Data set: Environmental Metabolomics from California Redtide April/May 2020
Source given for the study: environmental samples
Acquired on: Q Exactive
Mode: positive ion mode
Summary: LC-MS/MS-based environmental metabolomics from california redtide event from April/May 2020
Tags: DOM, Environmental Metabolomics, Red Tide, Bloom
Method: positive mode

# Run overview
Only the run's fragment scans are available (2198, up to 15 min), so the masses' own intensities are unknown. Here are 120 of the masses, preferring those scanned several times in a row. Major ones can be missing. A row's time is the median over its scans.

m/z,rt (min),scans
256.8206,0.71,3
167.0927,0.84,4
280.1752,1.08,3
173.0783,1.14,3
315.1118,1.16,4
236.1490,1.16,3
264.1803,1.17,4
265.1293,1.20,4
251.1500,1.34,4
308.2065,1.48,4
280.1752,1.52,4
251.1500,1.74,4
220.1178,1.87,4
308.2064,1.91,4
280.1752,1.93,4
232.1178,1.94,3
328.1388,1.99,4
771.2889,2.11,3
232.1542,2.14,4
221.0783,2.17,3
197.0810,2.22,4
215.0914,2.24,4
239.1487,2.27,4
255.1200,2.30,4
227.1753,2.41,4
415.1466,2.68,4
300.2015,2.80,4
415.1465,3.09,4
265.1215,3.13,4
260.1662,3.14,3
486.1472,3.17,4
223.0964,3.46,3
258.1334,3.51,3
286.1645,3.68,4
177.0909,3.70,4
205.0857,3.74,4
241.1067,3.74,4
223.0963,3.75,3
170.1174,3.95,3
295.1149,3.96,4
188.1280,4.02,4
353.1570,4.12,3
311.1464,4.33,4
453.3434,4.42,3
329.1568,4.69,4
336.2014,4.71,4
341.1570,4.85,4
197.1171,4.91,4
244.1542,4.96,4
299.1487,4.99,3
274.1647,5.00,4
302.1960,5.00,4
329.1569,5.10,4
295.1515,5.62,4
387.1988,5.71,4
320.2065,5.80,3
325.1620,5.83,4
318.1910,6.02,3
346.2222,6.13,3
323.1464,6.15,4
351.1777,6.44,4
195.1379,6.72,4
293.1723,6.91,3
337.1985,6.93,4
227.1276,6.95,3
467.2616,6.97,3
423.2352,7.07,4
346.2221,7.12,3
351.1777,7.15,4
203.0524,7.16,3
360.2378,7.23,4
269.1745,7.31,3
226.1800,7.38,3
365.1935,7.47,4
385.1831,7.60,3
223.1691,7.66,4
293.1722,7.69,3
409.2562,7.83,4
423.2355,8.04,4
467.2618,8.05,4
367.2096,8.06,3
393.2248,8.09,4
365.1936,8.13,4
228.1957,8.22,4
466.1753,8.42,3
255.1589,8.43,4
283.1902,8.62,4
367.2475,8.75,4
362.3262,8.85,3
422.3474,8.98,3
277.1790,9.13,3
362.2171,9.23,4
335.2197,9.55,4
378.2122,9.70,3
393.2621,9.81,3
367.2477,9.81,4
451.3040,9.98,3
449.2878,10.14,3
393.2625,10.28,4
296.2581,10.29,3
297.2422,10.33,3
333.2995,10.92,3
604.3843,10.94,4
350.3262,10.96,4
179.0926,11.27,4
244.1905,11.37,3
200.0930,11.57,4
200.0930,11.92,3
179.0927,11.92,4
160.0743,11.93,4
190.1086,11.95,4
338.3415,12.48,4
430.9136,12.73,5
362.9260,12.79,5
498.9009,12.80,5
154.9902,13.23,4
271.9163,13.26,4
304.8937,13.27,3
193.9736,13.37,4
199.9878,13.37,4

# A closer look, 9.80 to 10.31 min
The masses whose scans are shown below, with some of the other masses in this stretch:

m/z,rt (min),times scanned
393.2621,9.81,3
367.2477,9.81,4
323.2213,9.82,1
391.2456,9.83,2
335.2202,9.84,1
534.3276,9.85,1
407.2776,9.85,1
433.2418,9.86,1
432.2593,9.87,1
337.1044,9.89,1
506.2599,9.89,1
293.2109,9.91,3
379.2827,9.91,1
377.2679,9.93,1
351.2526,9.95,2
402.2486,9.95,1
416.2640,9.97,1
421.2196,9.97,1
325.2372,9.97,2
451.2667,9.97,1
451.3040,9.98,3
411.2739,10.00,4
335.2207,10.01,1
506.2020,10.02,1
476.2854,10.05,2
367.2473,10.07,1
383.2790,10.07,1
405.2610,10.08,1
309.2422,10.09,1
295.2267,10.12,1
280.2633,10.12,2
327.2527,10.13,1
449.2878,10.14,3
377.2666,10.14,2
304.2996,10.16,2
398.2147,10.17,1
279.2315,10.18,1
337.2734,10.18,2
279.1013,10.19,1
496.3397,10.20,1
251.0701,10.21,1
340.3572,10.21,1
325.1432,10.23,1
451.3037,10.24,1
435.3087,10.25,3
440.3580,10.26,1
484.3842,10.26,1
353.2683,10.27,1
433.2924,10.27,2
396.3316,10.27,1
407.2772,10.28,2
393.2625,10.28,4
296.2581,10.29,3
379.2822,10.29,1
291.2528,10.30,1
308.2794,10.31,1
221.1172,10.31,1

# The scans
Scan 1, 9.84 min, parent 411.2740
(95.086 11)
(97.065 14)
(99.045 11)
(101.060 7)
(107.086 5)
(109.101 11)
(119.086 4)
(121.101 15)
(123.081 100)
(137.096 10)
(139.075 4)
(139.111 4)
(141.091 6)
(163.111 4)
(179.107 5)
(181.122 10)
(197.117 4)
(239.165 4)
Ion formula probably C23H39O6+.
Fragment ions:
181.122 C11H17O2+
179.107 C11H15O2+
141.091 C8H13O2+
139.075 C8H11O2+
119.086 C9H11+
109.101 C8H13+
107.086 C8H11+
101.060 C5H9O2+
99.045 C5H7O2+
97.065 C6H9O+
95.086 C7H11+

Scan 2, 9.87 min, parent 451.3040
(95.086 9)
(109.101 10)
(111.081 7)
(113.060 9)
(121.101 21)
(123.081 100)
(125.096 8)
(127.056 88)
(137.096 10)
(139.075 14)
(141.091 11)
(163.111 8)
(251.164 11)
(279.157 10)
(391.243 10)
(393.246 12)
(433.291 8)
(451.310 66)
Low-mass fragments fit 125.096 C8H13O+, 113.060 C6H9O2+, 111.081 C7H11O+, 109.101 C8H13+, 95.086 C7H11+.

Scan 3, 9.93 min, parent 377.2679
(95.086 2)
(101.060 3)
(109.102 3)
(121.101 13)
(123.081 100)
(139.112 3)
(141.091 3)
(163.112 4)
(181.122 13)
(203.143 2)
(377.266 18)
Composition C23H37O4+; not identified further.
Fragment ions:
377.266 C23H37O4+ (precursor)
181.122 C11H17O2+ loss of C12H20O2
163.112 C11H15O+

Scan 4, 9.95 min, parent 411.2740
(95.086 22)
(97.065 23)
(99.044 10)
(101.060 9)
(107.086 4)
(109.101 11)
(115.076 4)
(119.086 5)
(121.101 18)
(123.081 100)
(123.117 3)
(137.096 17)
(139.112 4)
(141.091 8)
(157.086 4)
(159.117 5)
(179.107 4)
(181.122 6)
Ion formula probably C23H39O6+.
Fragment ions:
181.122 C11H17O2+
179.107 C11H15O2+
159.117 C12H15+
141.091 C8H13O2+
139.112 C9H15O+
119.086 C9H11+
109.101 C8H13+
101.060 C5H9O2+
99.044 C5H7O2+
97.065 C6H9O+
95.086 C7H11+

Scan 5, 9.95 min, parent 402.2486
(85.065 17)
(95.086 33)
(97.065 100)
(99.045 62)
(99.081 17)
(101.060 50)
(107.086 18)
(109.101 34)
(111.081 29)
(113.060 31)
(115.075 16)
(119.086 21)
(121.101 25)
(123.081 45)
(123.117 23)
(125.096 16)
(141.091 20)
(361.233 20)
Ion formula probably C20H36NO7+.
Fragment ions:
141.091 C8H13O2+
125.096 C8H13O+
123.117 C9H15+
119.086 C9H11+
115.075 C6H11O2+
113.060 C6H9O2+
111.081 C7H11O+
109.101 C8H13+
107.086 C8H11+
101.060 C5H9O2+
99.081 C6H11O+
99.045 C5H7O2+
97.065 C6H9O+
95.086 C7H11+
85.065 C5H9O+

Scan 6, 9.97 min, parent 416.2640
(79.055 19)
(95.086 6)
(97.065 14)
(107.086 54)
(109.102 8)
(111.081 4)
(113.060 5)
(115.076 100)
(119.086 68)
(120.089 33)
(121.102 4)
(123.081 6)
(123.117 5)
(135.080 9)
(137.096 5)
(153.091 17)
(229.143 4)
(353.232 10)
Ion formula probably C21H38NO7+. This ion alone may not settle the call.
Fragment ions:
353.232 C20H33O5+ loss of CH5NO2
229.143 C12H21O4+ loss of C9H17NO3
153.091 C9H13O2+
135.080 C9H11O+
123.117 C9H15+
119.086 C9H11+
115.076 C6H11O2+
113.060 C6H9O2+
109.102 C8H13+
107.086 C8H11+
97.065 C6H9O+
95.086 C7H11+
79.055 C6H7+

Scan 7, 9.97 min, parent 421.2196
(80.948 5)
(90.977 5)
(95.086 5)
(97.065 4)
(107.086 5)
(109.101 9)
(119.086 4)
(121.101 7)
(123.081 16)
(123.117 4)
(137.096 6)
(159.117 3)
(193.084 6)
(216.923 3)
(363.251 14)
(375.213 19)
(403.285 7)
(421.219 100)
Ion formula probably C21H34NaO7+.
Fragment ions:
421.219 C21H34NaO7+ (precursor)
193.084 C9H14NaO3+
159.117 C12H15+
123.117 C9H15+
119.086 C9H11+
109.101 C8H13+
107.086 C8H11+
97.065 C6H9O+
95.086 C7H11+

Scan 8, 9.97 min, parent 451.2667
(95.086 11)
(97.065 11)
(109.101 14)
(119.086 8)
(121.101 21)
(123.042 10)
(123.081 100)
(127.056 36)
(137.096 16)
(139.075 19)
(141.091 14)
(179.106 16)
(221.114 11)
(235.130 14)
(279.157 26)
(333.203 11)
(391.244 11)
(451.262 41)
Ion C23H40NaO7+, likely [M+Na]+ of C23H40O7; structure open.
Fragment ions:
451.262 C23H40NaO7+ (precursor)
279.157 C14H24NaO4+ loss of C9H16O3
235.130 C12H20NaO3+
221.114 C11H18NaO3+
141.091 C8H13O2+
139.075 C8H11O2+
123.042 C5H8NaO2+
119.086 C9H11+
109.101 C8H13+
97.065 C6H9O+
95.086 C7H11+

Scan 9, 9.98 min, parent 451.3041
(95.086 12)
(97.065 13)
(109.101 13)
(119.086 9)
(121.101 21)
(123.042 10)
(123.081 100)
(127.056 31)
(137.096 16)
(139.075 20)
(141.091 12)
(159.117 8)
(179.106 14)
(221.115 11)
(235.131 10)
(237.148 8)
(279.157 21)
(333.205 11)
Ion formula probably C26H43O6+.
Fragment ions:
179.106 C11H15O2+
159.117 C12H15+
141.091 C8H13O2+
139.075 C8H11O2+
119.086 C9H11+
109.101 C8H13+
97.065 C6H9O+
95.086 C7H11+

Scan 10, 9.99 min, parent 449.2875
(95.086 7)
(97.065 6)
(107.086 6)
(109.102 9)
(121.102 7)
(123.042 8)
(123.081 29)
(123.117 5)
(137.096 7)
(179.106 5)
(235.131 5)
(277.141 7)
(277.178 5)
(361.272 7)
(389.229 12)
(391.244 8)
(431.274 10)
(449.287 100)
Ion C24H42NaO6+, likely [M+Na]+ of C24H42O6; structure open. This ion alone may not settle the call.
Fragment ions:
449.287 C24H42NaO6+ (precursor)
361.272 C21H38NaO3+ loss of C3H4O3
277.178 C15H26NaO3+ loss of C9H16O3
277.141 C14H22NaO4+ loss of C10H20O2
235.131 C12H20NaO3+
179.106 C11H15O2+
123.117 C9H15+
123.042 C5H8NaO2+
109.102 C8H13+
107.086 C8H11+
97.065 C6H9O+
95.086 C7H11+

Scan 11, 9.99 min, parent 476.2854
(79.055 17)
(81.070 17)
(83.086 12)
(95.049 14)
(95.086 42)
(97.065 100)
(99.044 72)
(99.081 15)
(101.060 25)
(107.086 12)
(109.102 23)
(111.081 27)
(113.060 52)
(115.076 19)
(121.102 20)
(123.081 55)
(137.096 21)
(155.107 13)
Ion formula probably C23H42NO9+.
Fragment ions:
155.107 C9H15O2+
115.076 C6H11O2+
113.060 C6H9O2+
111.081 C7H11O+
109.102 C8H13+
107.086 C8H11+
101.060 C5H9O2+
99.081 C6H11O+
99.044 C5H7O2+
97.065 C6H9O+
95.086 C7H11+
95.049 C6H7O+
83.086 C6H11+
81.070 C6H9+
79.055 C6H7+

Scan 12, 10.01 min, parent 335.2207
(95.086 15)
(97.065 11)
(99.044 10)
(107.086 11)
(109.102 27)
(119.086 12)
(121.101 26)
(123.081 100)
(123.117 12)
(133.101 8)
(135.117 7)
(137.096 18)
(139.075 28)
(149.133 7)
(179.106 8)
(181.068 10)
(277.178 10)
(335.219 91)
Candidate ion formulas, none certain: C20H31O4+, score 0.80. If right, neutral C20H30O4, [M+H]+. Assuming C20H31O4+: peaks explained: 179.106 C11H15O2+, 149.133 C11H17+, 139.075 C8H11O2+, 135.117 C10H15+, 133.101 C10H13+, 123.117 C9H15+, 119.086 C9H11+, 109.102 C8H13+, 107.086 C8H11+, 99.044 C5H7O2+, 97.065 C6H9O+, 95.086 C7H11+.

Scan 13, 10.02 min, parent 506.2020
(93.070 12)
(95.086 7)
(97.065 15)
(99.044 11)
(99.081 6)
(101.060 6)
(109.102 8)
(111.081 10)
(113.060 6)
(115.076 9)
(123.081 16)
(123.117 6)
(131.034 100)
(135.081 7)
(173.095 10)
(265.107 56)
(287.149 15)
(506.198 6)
Ion formula probably C25H32NO10+. The call may need more than this one scan.
Fragment ions:
506.198 C25H32NO10+ (precursor)
287.149 C14H23O6+
265.107 C14H17O5+
135.081 C9H11O+
131.034 C5H7O4+
123.117 C9H15+
115.076 C6H11O2+
113.060 C6H9O2+
111.081 C7H11O+
109.102 C8H13+
101.060 C5H9O2+
99.081 C6H11O+
99.044 C5H7O2+
97.065 C6H9O+
95.086 C7H11+
93.070 C7H9+
Chance of each structure for C25H28O10 [M+NH4]+:
CC(C)(c1ccc(OCC(COC=O)OC=O)cc1)c1ccc(OCC(COC=O)OC=O)cc1 (in silico) (10%)
none of these (90%)

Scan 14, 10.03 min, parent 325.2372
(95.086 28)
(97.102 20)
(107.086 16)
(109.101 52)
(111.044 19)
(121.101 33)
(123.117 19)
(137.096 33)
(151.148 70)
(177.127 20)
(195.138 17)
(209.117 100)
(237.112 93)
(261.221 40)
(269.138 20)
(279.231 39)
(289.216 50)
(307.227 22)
Composition C19H33O4+; not identified further.
Fragment ions:
307.227 C19H31O3+ loss of H2O
289.216 C19H29O2+ loss of 2 H2O
261.221 C18H29O+ loss of CH2O2 + H2O
209.117 C12H17O3+ loss of C7H16O
195.138 C12H19O2+ loss of C7H14O2
177.127 C12H17O+ loss of C7H16O3
151.148 C11H19+ loss of C8H14O4
123.117 C9H15+
111.044 C6H7O2+
109.101 C8H13+
107.086 C8H11+
97.102 C7H13+
95.086 C7H11+

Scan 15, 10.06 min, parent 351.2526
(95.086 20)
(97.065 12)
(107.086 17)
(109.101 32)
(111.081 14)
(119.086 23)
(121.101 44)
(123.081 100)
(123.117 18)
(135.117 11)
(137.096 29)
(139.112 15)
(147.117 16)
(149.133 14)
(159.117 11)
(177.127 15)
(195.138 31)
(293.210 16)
Composition C21H35O4+; not identified further.
Fragment ions:
195.138 C12H19O2+ loss of C9H16O2
177.127 C12H17O+ loss of C9H18O3
159.117 C12H15+ loss of C9H20O4
149.133 C11H17+
147.117 C11H15+
139.112 C9H15O+
135.117 C10H15+
123.117 C9H15+
119.086 C9H11+
111.081 C7H11O+
109.101 C8H13+
107.086 C8H11+
97.065 C6H9O+
95.086 C7H11+
Chance of each structure:
CCC1OC(=O)C(C)C(O)C(C)C(O)C(C)CC(C)C(=O)C(C)=CC1C as [M+H-H2O]+ (6%)
CCC1OC(=O)C(C)=CC(C)C(O)C(C)CC(C)C(=O)C(C)=CC1C as [M+H]+ (4%)
none of these (90%)

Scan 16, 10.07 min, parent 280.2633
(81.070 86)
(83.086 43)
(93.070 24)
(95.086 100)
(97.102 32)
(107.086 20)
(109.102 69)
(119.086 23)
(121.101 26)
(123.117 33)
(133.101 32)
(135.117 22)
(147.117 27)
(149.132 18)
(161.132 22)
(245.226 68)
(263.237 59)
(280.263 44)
Likely the lipid FA 18:2 amide (C18H33NO, [M+H]+).
Fragment ions:
280.263 C18H34NO+ (precursor)
263.237 C18H31O+ loss of NH3
245.226 C18H29+ loss of H2O + NH3
149.132 C11H17+ loss of C7H17NO
147.117 C11H15+
135.117 C10H15+ loss of C8H19NO
133.101 C10H13+
123.117 C9H15+ loss of C9H19NO
119.086 C9H11+
109.102 C8H13+ loss of C10H21NO
107.086 C8H11+ loss of C10H23NO
97.102 C7H13+ loss of C11H21NO
95.086 C7H11+ loss of C11H23NO
93.070 C7H9+ loss of C11H25NO
83.086 C6H11+ loss of C12H23NO
81.070 C6H9+ loss of C12H25NO

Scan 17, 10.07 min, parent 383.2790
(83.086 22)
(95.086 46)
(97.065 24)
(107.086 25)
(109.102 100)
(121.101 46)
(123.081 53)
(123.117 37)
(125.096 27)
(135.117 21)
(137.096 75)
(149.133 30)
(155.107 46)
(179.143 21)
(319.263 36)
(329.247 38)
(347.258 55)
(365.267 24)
Ion C22H39O5+, likely [M+H]+ of C22H38O5; structure open.
Fragment ions:
347.258 C22H35O3+ loss of 2 H2O
329.247 C22H33O2+ loss of 3 H2O
319.263 C21H35O2+ loss of CH2O2 + H2O
179.143 C12H19O+
155.107 C9H15O2+
149.133 C11H17+
135.117 C10H15+
125.096 C8H13O+
123.117 C9H15+
109.102 C8H13+
107.086 C8H11+
97.065 C6H9O+
95.086 C7H11+
83.086 C6H11+

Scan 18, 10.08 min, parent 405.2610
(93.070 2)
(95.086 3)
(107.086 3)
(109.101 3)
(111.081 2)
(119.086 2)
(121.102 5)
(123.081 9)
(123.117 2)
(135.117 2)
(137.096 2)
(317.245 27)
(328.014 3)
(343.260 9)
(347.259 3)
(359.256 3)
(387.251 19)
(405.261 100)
Elutes with scan 17, and the two masses fit one molecule, C22H38O5, as [M+H]+ there and [M+Na]+ here. So this ion is probably C22H38NaO5+.
Fragment ions:
405.261 C22H38NaO5+ (precursor)
387.251 C22H36NaO4+ loss of H2O
359.256 C21H36NaO3+ loss of CH2O2
347.259 C22H35O3+
317.245 C19H34NaO2+ loss of C3H4O3
135.117 C10H15+
123.117 C9H15+
119.086 C9H11+
111.081 C7H11O+
109.101 C8H13+
107.086 C8H11+
95.086 C7H11+
93.070 C7H9+

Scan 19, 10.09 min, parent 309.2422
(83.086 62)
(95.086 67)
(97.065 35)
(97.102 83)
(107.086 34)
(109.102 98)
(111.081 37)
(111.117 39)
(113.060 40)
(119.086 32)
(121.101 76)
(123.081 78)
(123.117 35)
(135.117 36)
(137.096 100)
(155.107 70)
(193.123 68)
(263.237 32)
Composition C19H33O3+; not identified further.
Fragment ions:
263.237 C18H31O+ loss of CH2O2
193.123 C12H17O2+ loss of C7H16O
155.107 C9H15O2+ loss of C10H18O
135.117 C10H15+ loss of C9H18O3
123.117 C9H15+ loss of C10H18O3
119.086 C9H11+ loss of C10H22O3
113.060 C6H9O2+ loss of C13H24O
111.117 C8H15+ loss of C11H18O3
111.081 C7H11O+ loss of C12H22O2
109.102 C8H13+
107.086 C8H11+
97.102 C7H13+
97.065 C6H9O+
95.086 C7H11+
83.086 C6H11+

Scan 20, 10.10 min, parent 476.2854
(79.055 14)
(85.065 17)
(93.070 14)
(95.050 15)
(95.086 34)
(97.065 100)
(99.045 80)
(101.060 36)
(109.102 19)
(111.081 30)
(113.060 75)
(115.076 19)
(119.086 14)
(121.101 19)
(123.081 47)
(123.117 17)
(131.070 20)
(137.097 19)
Ion formula probably C23H42NO9+.
Fragment ions:
131.070 C6H11O3+
123.117 C9H15+
119.086 C9H11+
115.076 C6H11O2+
113.060 C6H9O2+
111.081 C7H11O+
109.102 C8H13+
101.060 C5H9O2+
99.045 C5H7O2+
97.065 C6H9O+
95.086 C7H11+
95.050 C6H7O+
93.070 C7H9+
85.065 C5H9O+
79.055 C6H7+

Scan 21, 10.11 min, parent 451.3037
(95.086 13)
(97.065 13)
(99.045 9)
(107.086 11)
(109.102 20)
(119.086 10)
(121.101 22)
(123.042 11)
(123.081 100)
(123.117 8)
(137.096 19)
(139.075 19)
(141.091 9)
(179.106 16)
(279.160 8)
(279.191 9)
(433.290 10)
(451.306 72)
Ion formula probably C26H43O6+.
Fragment ions:
451.306 C26H43O6+ (precursor)
279.160 C16H23O4+ loss of C10H20O2
179.106 C11H15O2+
141.091 C8H13O2+
139.075 C8H11O2+
123.117 C9H15+
119.086 C9H11+
109.102 C8H13+
107.086 C8H11+
99.045 C5H7O2+
97.065 C6H9O+
95.086 C7H11+

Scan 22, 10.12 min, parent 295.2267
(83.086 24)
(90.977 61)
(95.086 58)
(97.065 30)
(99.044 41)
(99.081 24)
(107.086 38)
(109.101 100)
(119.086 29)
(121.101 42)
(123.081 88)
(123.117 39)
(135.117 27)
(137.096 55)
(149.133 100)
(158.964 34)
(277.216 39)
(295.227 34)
Composition C18H31O3+; not identified further.
Fragment ions:
295.227 C18H31O3+ (precursor)
277.216 C18H29O2+ loss of H2O
149.133 C11H17+ loss of C7H14O3
135.117 C10H15+ loss of C8H16O3
123.117 C9H15+ loss of C9H16O3
119.086 C9H11+ loss of C9H20O3
109.101 C8H13+ loss of C10H18O3
107.086 C8H11+ loss of C10H20O3
99.081 C6H11O+ loss of C12H20O2
99.044 C5H7O2+ loss of C13H24O
97.065 C6H9O+ loss of C12H22O2
95.086 C7H11+
83.086 C6H11+

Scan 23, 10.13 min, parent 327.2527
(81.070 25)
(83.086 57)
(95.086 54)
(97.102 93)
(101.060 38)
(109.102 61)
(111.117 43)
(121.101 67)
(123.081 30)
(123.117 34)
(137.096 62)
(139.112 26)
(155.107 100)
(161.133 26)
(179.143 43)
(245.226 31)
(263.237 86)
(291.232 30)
Level 3: related to FA 18:2, with +CH2O2 (+46.0055 Da). That gives C19H34O4 ([M+H]+). The scaffold is a hypothesis.
Fragment ions:
291.232 C19H31O2+ loss of 2 H2O
263.237 C18H31O+ loss of CH2O2 + H2O
245.226 C18H29+
179.143 C12H19O+ loss of C7H16O3
161.133 C12H17+
155.107 C9H15O2+ loss of C10H20O2
139.112 C9H15O+ loss of C10H20O3
123.117 C9H15+
111.117 C8H15+
109.102 C8H13+
97.102 C7H13+
95.086 C7H11+
83.086 C6H11+
81.070 C6H9+

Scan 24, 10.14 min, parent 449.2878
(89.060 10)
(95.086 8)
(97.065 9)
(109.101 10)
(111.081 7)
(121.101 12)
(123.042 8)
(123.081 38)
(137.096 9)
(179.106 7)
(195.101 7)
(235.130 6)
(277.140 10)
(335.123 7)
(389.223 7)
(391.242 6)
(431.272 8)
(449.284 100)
Low-mass fragments fit 111.081 C7H11O+, 109.101 C8H13+, 97.065 C6H9O+, 95.086 C7H11+, 89.060 C4H9O2+. Possible markers: 89.060 (polyethylene glycol unit).

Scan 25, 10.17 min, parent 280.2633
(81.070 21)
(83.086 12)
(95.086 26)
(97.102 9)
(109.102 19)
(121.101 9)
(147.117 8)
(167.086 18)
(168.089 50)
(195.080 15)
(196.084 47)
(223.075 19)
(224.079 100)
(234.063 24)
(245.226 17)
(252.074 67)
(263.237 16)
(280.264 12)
Composition C18H34NO+; not identified further. A better scan would help confirm this. Some main peaks are unassigned, so the spectrum may be mixed.

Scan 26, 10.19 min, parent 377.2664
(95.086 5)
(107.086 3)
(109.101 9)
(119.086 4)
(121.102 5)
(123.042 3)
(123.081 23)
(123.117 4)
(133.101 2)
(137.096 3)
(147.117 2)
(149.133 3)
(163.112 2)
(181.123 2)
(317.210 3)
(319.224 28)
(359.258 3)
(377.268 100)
Ion C21H38NaO4+, likely [M+Na]+ of C21H38O4; structure open. A better scan would help confirm this.
Fragment ions:
377.268 C21H38NaO4+ (precursor)
319.224 C18H32NaO3+ loss of C3H6O
317.210 C18H30NaO3+ loss of C3H8O
181.123 C11H17O2+ loss of C10H21NaO2
163.112 C11H15O+
149.133 C11H17+
147.117 C11H15+
133.101 C10H13+
123.117 C9H15+
123.042 C5H8NaO2+
119.086 C9H11+
109.101 C8H13+
107.086 C8H11+
95.086 C7H11+
Chance of each structure for C21H38O4 [M+Na]+:
Rioprostil, CCCCC(C)(O)CC=CC1C(O)CC(=O)C1CCCCCCCO (31%)
none of these (69%)

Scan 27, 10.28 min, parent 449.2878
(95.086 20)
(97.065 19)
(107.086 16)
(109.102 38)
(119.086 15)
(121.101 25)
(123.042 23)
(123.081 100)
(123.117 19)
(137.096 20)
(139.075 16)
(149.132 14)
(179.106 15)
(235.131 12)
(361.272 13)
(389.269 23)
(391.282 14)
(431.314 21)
Low-mass fragments fit 149.132 C11H17+, 123.117 C9H15+, 119.086 C9H11+, 109.102 C8H13+, 107.086 C8H11+, 97.065 C6H9O+, 95.086 C7H11+.

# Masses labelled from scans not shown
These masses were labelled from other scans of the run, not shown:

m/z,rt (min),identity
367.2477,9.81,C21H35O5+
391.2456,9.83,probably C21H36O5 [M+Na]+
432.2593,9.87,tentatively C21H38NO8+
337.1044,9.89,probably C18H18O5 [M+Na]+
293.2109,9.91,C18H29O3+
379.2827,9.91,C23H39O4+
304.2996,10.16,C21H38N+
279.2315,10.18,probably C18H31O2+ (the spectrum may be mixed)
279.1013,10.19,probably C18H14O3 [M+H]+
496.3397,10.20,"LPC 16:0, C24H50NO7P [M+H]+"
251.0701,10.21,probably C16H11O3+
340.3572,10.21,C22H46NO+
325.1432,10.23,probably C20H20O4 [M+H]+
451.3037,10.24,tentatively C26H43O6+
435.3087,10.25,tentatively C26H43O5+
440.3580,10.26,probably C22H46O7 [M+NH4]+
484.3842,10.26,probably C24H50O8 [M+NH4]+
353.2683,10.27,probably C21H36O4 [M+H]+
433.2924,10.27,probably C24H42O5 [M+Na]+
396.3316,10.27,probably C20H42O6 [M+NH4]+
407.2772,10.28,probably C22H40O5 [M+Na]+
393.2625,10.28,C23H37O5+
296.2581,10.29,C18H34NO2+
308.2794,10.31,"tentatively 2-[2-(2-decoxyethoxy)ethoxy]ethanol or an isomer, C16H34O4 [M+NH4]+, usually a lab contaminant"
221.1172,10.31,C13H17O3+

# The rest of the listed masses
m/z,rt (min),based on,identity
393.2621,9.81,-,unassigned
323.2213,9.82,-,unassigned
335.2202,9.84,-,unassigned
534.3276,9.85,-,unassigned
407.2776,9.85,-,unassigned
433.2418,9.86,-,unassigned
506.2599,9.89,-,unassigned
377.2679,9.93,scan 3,C23H37O4+
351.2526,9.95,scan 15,C21H35O4+
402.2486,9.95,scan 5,tentatively C20H36NO7+
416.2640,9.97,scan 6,tentatively C21H38NO7+
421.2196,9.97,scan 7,tentatively C21H34NaO7+
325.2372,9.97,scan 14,C19H33O4+
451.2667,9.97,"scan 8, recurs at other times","probably C23H40O7 [M+Na]+ (perhaps background, or a peak's tail)"
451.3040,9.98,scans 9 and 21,tentatively C26H43O6+
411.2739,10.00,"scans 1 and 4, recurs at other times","tentatively C23H39O6+ (perhaps background, or a peak's tail)"
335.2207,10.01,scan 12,unassigned
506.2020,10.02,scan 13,tentatively C25H32NO10+
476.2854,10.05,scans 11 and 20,tentatively C23H42NO9+
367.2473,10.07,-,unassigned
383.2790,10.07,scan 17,probably C22H38O5 [M+H]+
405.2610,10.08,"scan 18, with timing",probably [M+Na]+ of the molecule that gives 383.2790 (C22H38O5)
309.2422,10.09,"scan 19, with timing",probably [M+H-H2O]+ of the molecule that gives 327.2527 (C19H34O4)
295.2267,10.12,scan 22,C18H31O3+
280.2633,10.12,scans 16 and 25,"likely FA 18:2 amide, C18H33NO [M+H]+"
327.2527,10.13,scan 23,probably C19H34O4 [M+H]+
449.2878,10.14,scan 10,probably C24H42O6 [M+Na]+
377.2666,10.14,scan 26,probably C21H38O4 [M+Na]+
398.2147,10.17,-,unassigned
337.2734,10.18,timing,probably [M+H-H2O]+ of the molecule that gives 377.2666 (C21H38O4)
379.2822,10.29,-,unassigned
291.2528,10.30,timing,"probably [M+H]+ of the molecule that gives 308.2794 (tentatively 2-[2-(2-decoxyethoxy)ethoxy]ethanol or an isomer), usually a lab contaminant"

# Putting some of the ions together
- At 10.07 min, 2 masses probably come from one molecule, C22H38O5: 383.2790 [M+H]+ and 405.2610 [M+Na]+.
- At 10.13 min, 2 masses probably come from one molecule, C19H34O4: 327.2527 [M+H]+ and 309.2422 [M+H-H2O]+.
- At 10.14 min, 2 masses probably come from one molecule, C21H38O4: 377.2666 [M+Na]+ and 337.2734 [M+H-H2O]+.
- At 10.31 min, 2 masses probably come from one molecule, tentatively 2-[2-(2-decoxyethoxy)ethoxy]ethanol or an isomer (C16H34O4), usually a lab contaminant: 308.2794 [M+NH4]+ and 291.2528 [M+H]+.